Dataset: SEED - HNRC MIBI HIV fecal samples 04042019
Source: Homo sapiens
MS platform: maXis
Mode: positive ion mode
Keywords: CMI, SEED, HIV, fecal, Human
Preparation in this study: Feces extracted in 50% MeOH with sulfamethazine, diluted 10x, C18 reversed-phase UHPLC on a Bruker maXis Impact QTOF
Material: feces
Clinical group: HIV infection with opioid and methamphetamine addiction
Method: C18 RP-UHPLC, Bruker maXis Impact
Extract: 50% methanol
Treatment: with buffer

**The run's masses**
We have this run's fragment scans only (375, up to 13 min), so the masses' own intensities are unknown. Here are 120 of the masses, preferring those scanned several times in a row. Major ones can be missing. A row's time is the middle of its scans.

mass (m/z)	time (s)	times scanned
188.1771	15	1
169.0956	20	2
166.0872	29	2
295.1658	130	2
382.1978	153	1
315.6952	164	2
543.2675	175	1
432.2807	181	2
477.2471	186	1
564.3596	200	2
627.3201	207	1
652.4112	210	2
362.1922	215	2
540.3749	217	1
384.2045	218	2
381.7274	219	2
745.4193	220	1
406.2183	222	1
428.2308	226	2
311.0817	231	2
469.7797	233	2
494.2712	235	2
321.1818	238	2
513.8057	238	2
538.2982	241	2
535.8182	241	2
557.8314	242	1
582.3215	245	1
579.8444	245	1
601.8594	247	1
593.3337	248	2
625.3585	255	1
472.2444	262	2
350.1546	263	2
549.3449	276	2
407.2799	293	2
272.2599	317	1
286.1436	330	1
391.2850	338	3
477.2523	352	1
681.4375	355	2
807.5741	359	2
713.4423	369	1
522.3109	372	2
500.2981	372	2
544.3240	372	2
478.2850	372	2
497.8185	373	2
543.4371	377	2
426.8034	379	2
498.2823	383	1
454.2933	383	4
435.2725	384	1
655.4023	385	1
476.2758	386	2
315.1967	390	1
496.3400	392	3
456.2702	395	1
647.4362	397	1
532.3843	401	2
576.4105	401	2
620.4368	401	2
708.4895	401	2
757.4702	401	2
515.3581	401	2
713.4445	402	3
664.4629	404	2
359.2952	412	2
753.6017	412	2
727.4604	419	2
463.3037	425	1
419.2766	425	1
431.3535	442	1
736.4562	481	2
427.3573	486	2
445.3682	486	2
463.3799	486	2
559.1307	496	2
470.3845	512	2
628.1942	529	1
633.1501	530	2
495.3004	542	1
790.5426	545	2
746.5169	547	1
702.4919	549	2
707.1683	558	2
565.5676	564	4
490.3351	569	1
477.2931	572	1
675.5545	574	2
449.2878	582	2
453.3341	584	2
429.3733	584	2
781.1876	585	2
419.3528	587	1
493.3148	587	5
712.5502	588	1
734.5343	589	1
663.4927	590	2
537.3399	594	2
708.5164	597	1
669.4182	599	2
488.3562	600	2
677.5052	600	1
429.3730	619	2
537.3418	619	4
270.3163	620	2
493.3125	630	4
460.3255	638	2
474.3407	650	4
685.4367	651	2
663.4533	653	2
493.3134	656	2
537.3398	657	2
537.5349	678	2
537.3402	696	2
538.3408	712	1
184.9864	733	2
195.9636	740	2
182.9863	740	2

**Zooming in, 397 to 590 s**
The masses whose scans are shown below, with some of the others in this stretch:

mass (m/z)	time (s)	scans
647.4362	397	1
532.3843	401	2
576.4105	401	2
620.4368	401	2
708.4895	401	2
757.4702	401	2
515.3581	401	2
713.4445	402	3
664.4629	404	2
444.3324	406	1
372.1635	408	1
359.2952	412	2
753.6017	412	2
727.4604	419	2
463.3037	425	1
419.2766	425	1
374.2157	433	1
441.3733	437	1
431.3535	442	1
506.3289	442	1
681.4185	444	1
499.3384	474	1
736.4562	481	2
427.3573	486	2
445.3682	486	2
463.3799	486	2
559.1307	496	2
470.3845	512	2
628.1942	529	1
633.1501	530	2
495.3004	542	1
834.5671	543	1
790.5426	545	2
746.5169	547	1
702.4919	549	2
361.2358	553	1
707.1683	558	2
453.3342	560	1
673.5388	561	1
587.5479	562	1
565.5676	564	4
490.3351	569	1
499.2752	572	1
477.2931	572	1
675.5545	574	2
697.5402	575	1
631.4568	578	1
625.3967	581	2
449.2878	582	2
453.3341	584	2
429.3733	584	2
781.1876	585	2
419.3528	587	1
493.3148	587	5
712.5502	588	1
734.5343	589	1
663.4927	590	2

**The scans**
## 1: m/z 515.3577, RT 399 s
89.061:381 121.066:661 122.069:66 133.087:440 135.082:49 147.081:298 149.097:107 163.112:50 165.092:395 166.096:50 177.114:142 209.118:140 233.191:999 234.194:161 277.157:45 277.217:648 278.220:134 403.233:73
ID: [M+H]+ of C28H50O8; best candidate, uncertain: CC(C)(C)CC(C)(C)c1ccc(OCCOCCOCCOCCOCCOCCOCCO)cc1. Confidence 0.64. Class: Benzene and substituted derivatives.
Chance of each structure for C28H50O8 [M+H]+: CC(C)(C)CC(C)(C)c1ccc(OCCOCCOCCOCCOCCOCCOCCO)cc1 (0.64); CCCCCCCCc1ccc(OCCOCCOCCOCCOCCOCCOCCO)cc1 (0.03); other (0.33)
Peaks: 233.191 = C16H25O+; 209.118 = C12H17O3+; 165.092 = C10H13O2+; 149.097 = C10H13O+; 147.081 = C10H11O+; 135.082 = C9H11O+; 121.066 = C8H9O+

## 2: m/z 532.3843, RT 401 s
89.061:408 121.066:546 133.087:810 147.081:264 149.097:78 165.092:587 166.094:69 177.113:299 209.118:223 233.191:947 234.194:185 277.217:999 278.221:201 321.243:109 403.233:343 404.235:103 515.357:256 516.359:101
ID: Comes out with scan 1, and the two masses fit one molecule, C28H50O8, as [M+H]+ there and [M+NH4]+ here. Likely CC(C)(C)CC(C)(C)c1ccc(OCCOCCOCCOCCOCCOCCOCCO)cc1 (C28H50O8, [M+NH4]+). Confidence 0.76. Class: Benzene and substituted derivatives.
Chance of each structure for C28H50O8 [M+NH4]+: CC(C)(C)CC(C)(C)c1ccc(OCCOCCOCCOCCOCCOCCOCCO)cc1 (0.76); other (0.24)
Peaks: 277.217 = C18H29O2+ (piece *CCOCCOc1ccc(C(C)(C)CC(C)(C)C)cc1); 233.191 = C16H25O+ (piece *CCOc1ccc(C(C)(C)CC(C)(C)C)cc1); 209.118 = C12H17O3+; 165.092 = C10H13O2+; 149.097 = C10H13O+; 147.081 = C10H11O+; 121.066 = C8H9O+

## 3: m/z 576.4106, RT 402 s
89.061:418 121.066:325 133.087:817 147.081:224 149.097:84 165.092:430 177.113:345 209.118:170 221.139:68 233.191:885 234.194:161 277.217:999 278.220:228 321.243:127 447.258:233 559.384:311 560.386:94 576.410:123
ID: Composition C30H58NO9+; not identified further. Confidence 1.00. Class: Benzene and substituted derivatives.
Peaks: 576.410 = C30H58NO9+ precursor; 233.191 = C16H25O+; 209.118 = C12H17O3+; 177.113 = C8H17O4+; 165.092 = C10H13O2+; 149.097 = C10H13O+; 147.081 = C10H11O+; 133.087 = C6H13O3+; 121.066 = C8H9O+; 89.061 = C4H9O2+

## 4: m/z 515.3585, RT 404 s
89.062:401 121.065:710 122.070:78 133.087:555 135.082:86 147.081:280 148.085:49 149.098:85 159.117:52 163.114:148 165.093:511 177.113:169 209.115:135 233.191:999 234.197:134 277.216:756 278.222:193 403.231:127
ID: Comes out with scan 2, and together they fit one molecule, C28H50O8, as [M+NH4]+ there and [M+H]+ here. [M+H]+ of C28H50O8; best candidate, uncertain: CC(C)(C)CC(C)(C)c1ccc(OCCOCCOCCOCCOCCOCCOCCO)cc1. Confidence 0.64. Class: Benzene and substituted derivatives.
Chance of each structure for C28H50O8 [M+H]+: CC(C)(C)CC(C)(C)c1ccc(OCCOCCOCCOCCOCCOCCOCCO)cc1 (0.64); CCCCCCCCc1ccc(OCCOCCOCCOCCOCCOCCOCCO)cc1 (0.03); other (0.33)
Peaks: 233.191 = C16H25O+; 165.093 = C10H13O2+; 149.098 = C10H13O+; 147.081 = C10H11O+; 135.082 = C9H11O+; 121.065 = C8H9O+

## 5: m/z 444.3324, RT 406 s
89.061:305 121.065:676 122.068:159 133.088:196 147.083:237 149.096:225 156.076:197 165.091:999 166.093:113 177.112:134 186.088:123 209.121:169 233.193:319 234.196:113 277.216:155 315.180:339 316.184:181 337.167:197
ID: Composition C24H46NO6+; not identified further. This scan alone may not settle the call.

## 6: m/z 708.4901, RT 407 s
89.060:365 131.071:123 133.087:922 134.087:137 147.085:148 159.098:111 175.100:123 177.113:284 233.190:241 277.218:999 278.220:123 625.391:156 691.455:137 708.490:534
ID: [M+NH4]+ of C36H66O12; best candidate, uncertain: Octoxynol-11, CC(C)(C)CC(C)(C)c1ccc(OCCOCCOCCOCCOCCOCCOCCOCCOCCOCCOCCO)cc1. Confidence 0.52.
Chance of each structure for C36H66O12 [M+NH4]+: Octoxynol-11, CC(C)(C)CC(C)(C)c1ccc(OCCOCCOCCOCCOCCOCCOCCOCCOCCOCCOCCO)cc1 (0.52); CCCCCCCCc1ccc(OCCOCCOCCOCCOCCOCCOCCOCCOCCOCCOCCO)cc1 (0.08); other (0.40)
Peaks: 708.490 = C36H70NO12+ precursor; 277.218 = C18H29O2+; 177.113 = C8H17O4+; 175.100 = C11H13NO+•; 133.087 = C6H13O3+; 131.071 = C6H11O3+; 89.060 = C4H9O2+

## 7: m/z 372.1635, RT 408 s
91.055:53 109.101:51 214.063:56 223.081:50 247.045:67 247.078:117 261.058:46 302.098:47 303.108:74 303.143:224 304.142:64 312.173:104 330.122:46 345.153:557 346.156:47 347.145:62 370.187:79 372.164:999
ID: Losses from the precursor: HCN to 345.153. Formula candidates: C21H26NO3S+ 0.60. The first would be C21H25NO3S as [M+H]+. Under C21H26NO3S+: assigned ions: 345.153 C20H25O3S+, 303.143 C18H23O2S+, 303.108 C17H19O3S+, 247.045 C13H11O3S+, 223.081 C12H15O2S+, 109.101 C8H13+, 91.055 C7H7+. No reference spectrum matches.

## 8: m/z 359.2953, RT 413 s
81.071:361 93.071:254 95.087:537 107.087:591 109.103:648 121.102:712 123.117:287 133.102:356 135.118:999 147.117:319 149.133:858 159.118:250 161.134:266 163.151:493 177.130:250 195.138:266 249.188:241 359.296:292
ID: [M+H-H2O]+ of C24H40O3; best candidate, uncertain: Lithocholic acid, CC(CCC(=O)O)C1CCC2C3CCC4CC(O)CCC4(C)C3CCC12C. Confidence 0.60. Class: Steroids and steroid derivatives.
Chance of each structure for C24H40O3 [M+H-H2O]+: Lithocholic acid, CC(CCC(=O)O)C1CCC2C3CCC4CC(O)CCC4(C)C3CCC12C (0.60); CC(CCC(=O)O)C1CCC2C3CCC4CCCC(O)C4(C)C3CCC12C (0.04); 7alpha-Hydroxy-5beta-cholan-24-oic Acid, CC(CCC(=O)O)C1CCC2C3C(O)CC4CCCCC4(C)C3CCC12C (0.03); other (0.33)
Peaks: 359.296 = C24H39O2+ precursor; 249.188 = C16H25O2+; 161.134 = C12H17+; 159.118 = C12H15+; 149.133 = C11H17+; 147.117 = C11H15+; 135.118 = C10H15+; 133.102 = C10H13+; 123.117 = C9H15+; 121.102 = C9H13+; 109.103 = C8H13+; 107.087 = C8H11+; 95.087 = C7H11+; 93.071 = C7H9+; 81.071 = C6H9+

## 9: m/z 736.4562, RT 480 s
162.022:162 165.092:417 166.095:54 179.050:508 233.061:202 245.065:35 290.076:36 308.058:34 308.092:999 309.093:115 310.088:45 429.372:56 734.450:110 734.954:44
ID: C39H66N3O8S+; most likely C39H65N3O8S as [M+H]+. No structure assigned. Confidence 0.89.
Peaks: 429.372 = C24H49N2O4+; 308.092 = C10H18N3O6S+; 165.092 = C10H13O2+; 162.022 = C5H8NO3S+

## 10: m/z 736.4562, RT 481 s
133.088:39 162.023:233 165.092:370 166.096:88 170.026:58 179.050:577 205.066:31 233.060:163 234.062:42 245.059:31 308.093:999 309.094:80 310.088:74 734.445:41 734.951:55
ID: C39H66N3O8S+; most likely C39H65N3O8S as [M+H]+. No structure assigned. Confidence 0.89.
Peaks: 165.092 = C10H13O2+; 162.023 = C5H8NO3S+

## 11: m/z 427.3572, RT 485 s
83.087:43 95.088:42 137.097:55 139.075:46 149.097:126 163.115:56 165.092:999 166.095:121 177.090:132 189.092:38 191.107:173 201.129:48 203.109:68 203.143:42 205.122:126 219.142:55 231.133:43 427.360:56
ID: C29H47O2+; most likely C29H46O2 as [M+H]+. No structure assigned. This scan alone may not settle the call. Confidence 0.70.
Peaks: 427.360 = C29H47O2+ precursor; 201.129 = C14H17O+; 191.107 = C12H15O2+; 165.092 = C10H13O2+; 149.097 = C10H13O+; 137.097 = C9H13O+

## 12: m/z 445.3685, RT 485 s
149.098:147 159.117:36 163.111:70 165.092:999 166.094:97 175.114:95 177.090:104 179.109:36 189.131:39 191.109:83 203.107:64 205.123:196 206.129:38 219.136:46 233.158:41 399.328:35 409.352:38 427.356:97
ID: Composition C29H49O3+; not identified further. Confidence 0.98. Class: Prenol lipids. This scan alone may not settle the call.
Chance of each structure for C29H48O3 [M+H]+: Cc1c(C)c2c(c(C)c1O)CC(=O)C(C)(CCCC(C)CCCC(C)CCCC(C)C)O2 (0.08); Cc1c(C)c2c(c(C)c1O)CCC(C)(CCCC(C)CCCC(C)CCCC1(C)CO1)O2 (in silico) (0.06); Cc1c(C)c2c(c(C)c1O)CCC(C)(CCCC(C)CCCC(C)CCC1OC1(C)C)O2 (in silico) (0.03); other (0.83)
Peaks: 205.123 = C13H17O2+; 203.107 = C13H15O2+; 191.109 = C12H15O2+; 165.092 = C10H13O2+; 149.098 = C10H13O+

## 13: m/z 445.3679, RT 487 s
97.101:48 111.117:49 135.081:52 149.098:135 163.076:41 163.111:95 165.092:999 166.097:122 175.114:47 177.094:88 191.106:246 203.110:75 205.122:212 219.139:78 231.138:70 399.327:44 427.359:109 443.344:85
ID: C29H49O3+; most likely C29H48O3 as [M+H]+. No structure assigned. Confidence 0.71. Class: Prenol lipids.
Chance of each structure for C29H48O3 [M+H]+: Cc1c(C)c2c(c(C)c1O)CC(=O)C(C)(CCCC(C)CCCC(C)CCCC(C)C)O2 (0.09); Cc1c(C)c2c(c(C)c1O)CCC(C)(CCCC(C)CCCC(C)CCCC1(C)CO1)O2 (in silico) (0.07); Cc1c(C)c2c(c(C)c1O)CCC(C)(CCCC(C)CCCC(C)CCC1OC1(C)C)O2 (in silico) (0.03); other (0.81)
Peaks: 427.359 = C29H47O2+ loss of H2O; 399.327 = C27H43O2+ loss of C2H6O; 219.139 = C14H19O2+; 175.114 = C12H15O+; 165.092 = C10H13O2+; 163.076 = C10H11O2+; 149.098 = C10H13O+; 135.081 = C9H11O+; 111.117 = C8H15+; 97.101 = C7H13+

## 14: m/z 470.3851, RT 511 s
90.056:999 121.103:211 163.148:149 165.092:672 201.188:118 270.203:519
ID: C27H52NO5+; most likely C27H51NO5 as [M+H]+. No structure assigned. Confidence 0.73. Class: Carboxylic acids and derivatives. Another ion of the same compound would help confirm this.
Peaks: 165.092 = C10H13O2+; 90.056 = C3H8NO2+

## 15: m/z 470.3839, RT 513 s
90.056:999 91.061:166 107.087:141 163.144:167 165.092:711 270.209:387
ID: C27H52NO5+; most likely C27H51NO5 as [M+H]+. No structure assigned. Confidence 0.85. Class: Carboxylic acids and derivatives. This scan alone may not settle the call.
Peaks: 270.209 = C15H28NO3+; 165.092 = C10H13O2+; 107.087 = C8H11+; 90.056 = C3H8NO2+

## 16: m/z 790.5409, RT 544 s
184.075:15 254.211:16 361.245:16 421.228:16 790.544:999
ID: Tentative composition C45H77NO8P+. This scan alone may not settle the call.

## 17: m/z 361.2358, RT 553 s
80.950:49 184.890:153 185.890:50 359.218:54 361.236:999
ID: Tentative composition C20H34NaO4+. This scan alone may not settle the call.

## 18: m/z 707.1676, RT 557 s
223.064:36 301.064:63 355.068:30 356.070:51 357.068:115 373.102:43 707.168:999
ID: Reads as siloxane background ion. This scan alone may not settle the call. Confidence 0.93.

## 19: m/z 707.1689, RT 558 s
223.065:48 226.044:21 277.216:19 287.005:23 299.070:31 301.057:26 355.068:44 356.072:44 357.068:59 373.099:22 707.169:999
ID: Reads as siloxane background ion. Confidence 0.95.

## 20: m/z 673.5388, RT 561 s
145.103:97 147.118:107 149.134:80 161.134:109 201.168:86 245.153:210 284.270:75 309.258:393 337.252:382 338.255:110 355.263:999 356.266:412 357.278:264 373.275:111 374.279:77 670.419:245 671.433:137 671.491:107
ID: Composition C42H73O6+; not identified further. This scan alone may not settle the call.

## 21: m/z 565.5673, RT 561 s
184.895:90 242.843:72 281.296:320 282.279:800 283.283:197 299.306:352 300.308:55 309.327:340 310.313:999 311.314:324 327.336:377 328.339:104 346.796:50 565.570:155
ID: Tentative composition C36H73N2O2+. This spectrum alone may not be enough to confirm it.

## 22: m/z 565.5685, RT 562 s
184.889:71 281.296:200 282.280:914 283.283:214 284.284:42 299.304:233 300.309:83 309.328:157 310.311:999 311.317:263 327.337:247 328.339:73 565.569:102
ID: Tentative composition C36H73N2O2+. This spectrum alone may not be enough to confirm it. Confidence 0.83.
Chance of each structure for C36H72N2O2 [M+H]+: N-[2-(hexadecanoylamino)ethyl]octadecanamide, CCCCCCCCCCCCCCCCCC(=O)NCCNC(=O)CCCCCCCCCCCCCCC (0.11); CCCCCCCCCCCCCCCC(=O)NCCN(CC)C(=O)CCCCCCCCCCCCCCC (in silico) (0.05); other (0.84)
Peaks: 565.569 = C36H73N2O2+ precursor; 310.311 = C20H40NO+; 309.328 = C20H41N2+; 282.280 = C18H36NO+

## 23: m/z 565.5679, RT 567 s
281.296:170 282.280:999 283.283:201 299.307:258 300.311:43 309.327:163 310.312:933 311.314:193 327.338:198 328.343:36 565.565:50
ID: [M+H]+ of C36H72N2O2; probably N-[2-(hexadecanoylamino)ethyl]octadecanamide, CCCCCCCCCCCCCCCCCC(=O)NCCNC(=O)CCCCCCCCCCCCCCC or a near isomer. Confidence 0.73. Class: Fatty Acyls.
Peaks: 565.565 = C36H73N2O2+ precursor; 327.338 = C20H43N2O+; 310.312 = C20H40NO+; 299.307 = C18H39N2O+; 282.280 = C18H36NO+; 281.296 = C18H37N2+

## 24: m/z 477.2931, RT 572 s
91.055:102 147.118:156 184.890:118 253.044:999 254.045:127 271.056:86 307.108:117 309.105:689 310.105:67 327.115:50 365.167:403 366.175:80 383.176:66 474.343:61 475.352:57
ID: By mass alone: 147.118 C11H15+, 91.055 C7H7+. Formula: undetermined. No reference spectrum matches.

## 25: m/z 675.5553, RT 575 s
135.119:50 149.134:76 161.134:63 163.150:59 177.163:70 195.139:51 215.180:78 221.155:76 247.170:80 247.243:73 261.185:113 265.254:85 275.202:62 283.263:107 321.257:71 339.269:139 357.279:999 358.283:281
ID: Tentative composition C42H75O6+. This scan alone may not settle the call.

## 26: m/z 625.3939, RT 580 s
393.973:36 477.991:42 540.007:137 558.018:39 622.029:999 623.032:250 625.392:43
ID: Tentative composition C34H57O10+. This spectrum alone may not be enough to confirm it. Some main peaks are unassigned, so the spectrum may be mixed.

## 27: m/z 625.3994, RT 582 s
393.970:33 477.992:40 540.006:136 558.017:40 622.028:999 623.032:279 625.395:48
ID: Tentative composition C34H57O10+. This spectrum alone may not be enough to confirm it. Some main peaks are unassigned, so the spectrum may be mixed.

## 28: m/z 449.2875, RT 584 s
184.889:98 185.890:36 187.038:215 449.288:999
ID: C24H42NaO6+; most likely C24H42O6 as [M+Na]+. No structure assigned. Another ion of the same compound would help confirm this. Confidence 0.70.

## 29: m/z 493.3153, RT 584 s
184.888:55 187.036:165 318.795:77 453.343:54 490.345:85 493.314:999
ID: Tentative composition C26H46NaO7+. Another ion of the same compound would help confirm this.

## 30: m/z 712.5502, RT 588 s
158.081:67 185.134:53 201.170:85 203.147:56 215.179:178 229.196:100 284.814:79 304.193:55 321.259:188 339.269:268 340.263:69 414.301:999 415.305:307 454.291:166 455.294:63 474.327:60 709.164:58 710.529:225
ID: Composition C44H74NO6+; not identified further. Confidence 0.95. Class: Steroids and steroid derivatives. This scan alone may not settle the call.
Peaks: 474.327 = C28H44NO5+; 321.259 = C24H33+; 304.193 = C18H26NO3+; 229.196 = C17H25+; 185.134 = C14H17+; 158.081 = C7H12NO3+

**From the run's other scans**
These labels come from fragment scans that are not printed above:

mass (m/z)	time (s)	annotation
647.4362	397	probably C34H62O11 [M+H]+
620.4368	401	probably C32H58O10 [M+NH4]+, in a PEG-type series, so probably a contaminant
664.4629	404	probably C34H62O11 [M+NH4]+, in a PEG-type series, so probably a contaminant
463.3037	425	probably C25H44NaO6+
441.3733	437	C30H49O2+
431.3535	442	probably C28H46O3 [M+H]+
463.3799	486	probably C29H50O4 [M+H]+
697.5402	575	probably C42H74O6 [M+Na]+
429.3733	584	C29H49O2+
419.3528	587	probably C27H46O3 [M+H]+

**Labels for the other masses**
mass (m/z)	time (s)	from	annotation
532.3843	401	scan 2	likely CC(C)(C)CC(C)(C)c1ccc(OCCOCCOCCOCCOCCOCCOCCO)cc1, C28H50O8 [M+NH4]+, usually a lab contaminant
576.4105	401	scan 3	C30H58NO9+, in a PEG-type series, so probably a contaminant
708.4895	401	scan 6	tentatively Octoxynol-11, C36H66O12 [M+NH4]+, usually a lab contaminant
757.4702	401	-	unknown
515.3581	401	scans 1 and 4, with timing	probably [M+H]+ of the molecule that gives 532.3843 (C28H50O8), usually a lab contaminant
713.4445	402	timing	probably [M+Na]+ of the molecule that gives 708.4895 (tentatively Octoxynol-11), usually a lab contaminant
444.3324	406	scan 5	probably C24H46NO6+
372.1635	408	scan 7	unknown
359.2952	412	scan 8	tentatively Lithocholic acid, C24H40O3 [M+H-H2O]+
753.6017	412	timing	probably [2M+H]+ of the molecule that gives 359.2952 (tentatively Lithocholic acid)
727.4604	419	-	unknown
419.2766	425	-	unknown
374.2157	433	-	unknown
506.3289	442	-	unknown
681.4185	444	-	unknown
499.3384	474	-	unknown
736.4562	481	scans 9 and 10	probably C39H65N3O8S [M+H]+
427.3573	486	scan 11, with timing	probably [M+H-2H2O]+ of the molecule that gives 463.3799 (C29H50O4)
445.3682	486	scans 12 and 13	probably C29H48O3 [M+H]+
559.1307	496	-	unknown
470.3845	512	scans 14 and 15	probably C27H51NO5 [M+H]+
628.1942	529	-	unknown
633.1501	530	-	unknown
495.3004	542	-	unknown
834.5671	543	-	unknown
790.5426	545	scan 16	tentatively C45H77NO8P+
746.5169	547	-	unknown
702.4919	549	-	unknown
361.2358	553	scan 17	tentatively C20H34NaO4+
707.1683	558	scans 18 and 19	probably a siloxane background ion
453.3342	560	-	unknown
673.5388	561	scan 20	probably C42H73O6+
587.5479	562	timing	probably [M+Na]+ of the molecule that gives 565.5676 (likely N-[2-(hexadecanoylamino)ethyl]octadecanamide or an isomer), usually a lab contaminant
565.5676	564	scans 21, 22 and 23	likely N-[2-(hexadecanoylamino)ethyl]octadecanamide or an isomer, C36H72N2O2 [M+H]+, usually a lab contaminant
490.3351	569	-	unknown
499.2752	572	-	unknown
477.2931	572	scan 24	unknown
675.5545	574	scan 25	tentatively C42H75O6+
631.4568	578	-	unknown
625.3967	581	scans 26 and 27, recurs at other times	tentatively C34H57O10+ (the spectrum may be mixed) (perhaps background, or a peak's tail)
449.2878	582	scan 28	probably C24H42O6 [M+Na]+
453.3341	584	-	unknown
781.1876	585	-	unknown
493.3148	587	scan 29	tentatively C26H46NaO7+
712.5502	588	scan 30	probably C44H74NO6+
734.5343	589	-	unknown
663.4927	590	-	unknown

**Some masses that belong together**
- At 401 s, 2 masses probably come from one molecule, likely CC(C)(C)CC(C)(C)c1ccc(OCCOCCOCCOCCOCCOCCOCCO)cc1 (C28H50O8), usually a lab contaminant: 532.3843 [M+NH4]+ and 515.3581 [M+H]+.
- At 401 s, 2 masses probably come from one molecule, tentatively Octoxynol-11 (C36H66O12), usually a lab contaminant: 708.4895 [M+NH4]+ and 713.4445 [M+Na]+.
- At 412 s, 2 masses probably come from one molecule, tentatively Lithocholic acid (C24H40O3): 359.2952 [M+H-H2O]+ and 753.6017 [2M+H]+.
- At 486 s, 2 masses probably come from one molecule, C29H50O4: 463.3799 [M+H]+ and 427.3573 [M+H-2H2O]+.
- At 564 s, 2 masses probably come from one molecule, likely N-[2-(hexadecanoylamino)ethyl]octadecanamide or an isomer (C36H72N2O2), usually a lab contaminant: 565.5676 [M+H]+ and 587.5479 [M+Na]+.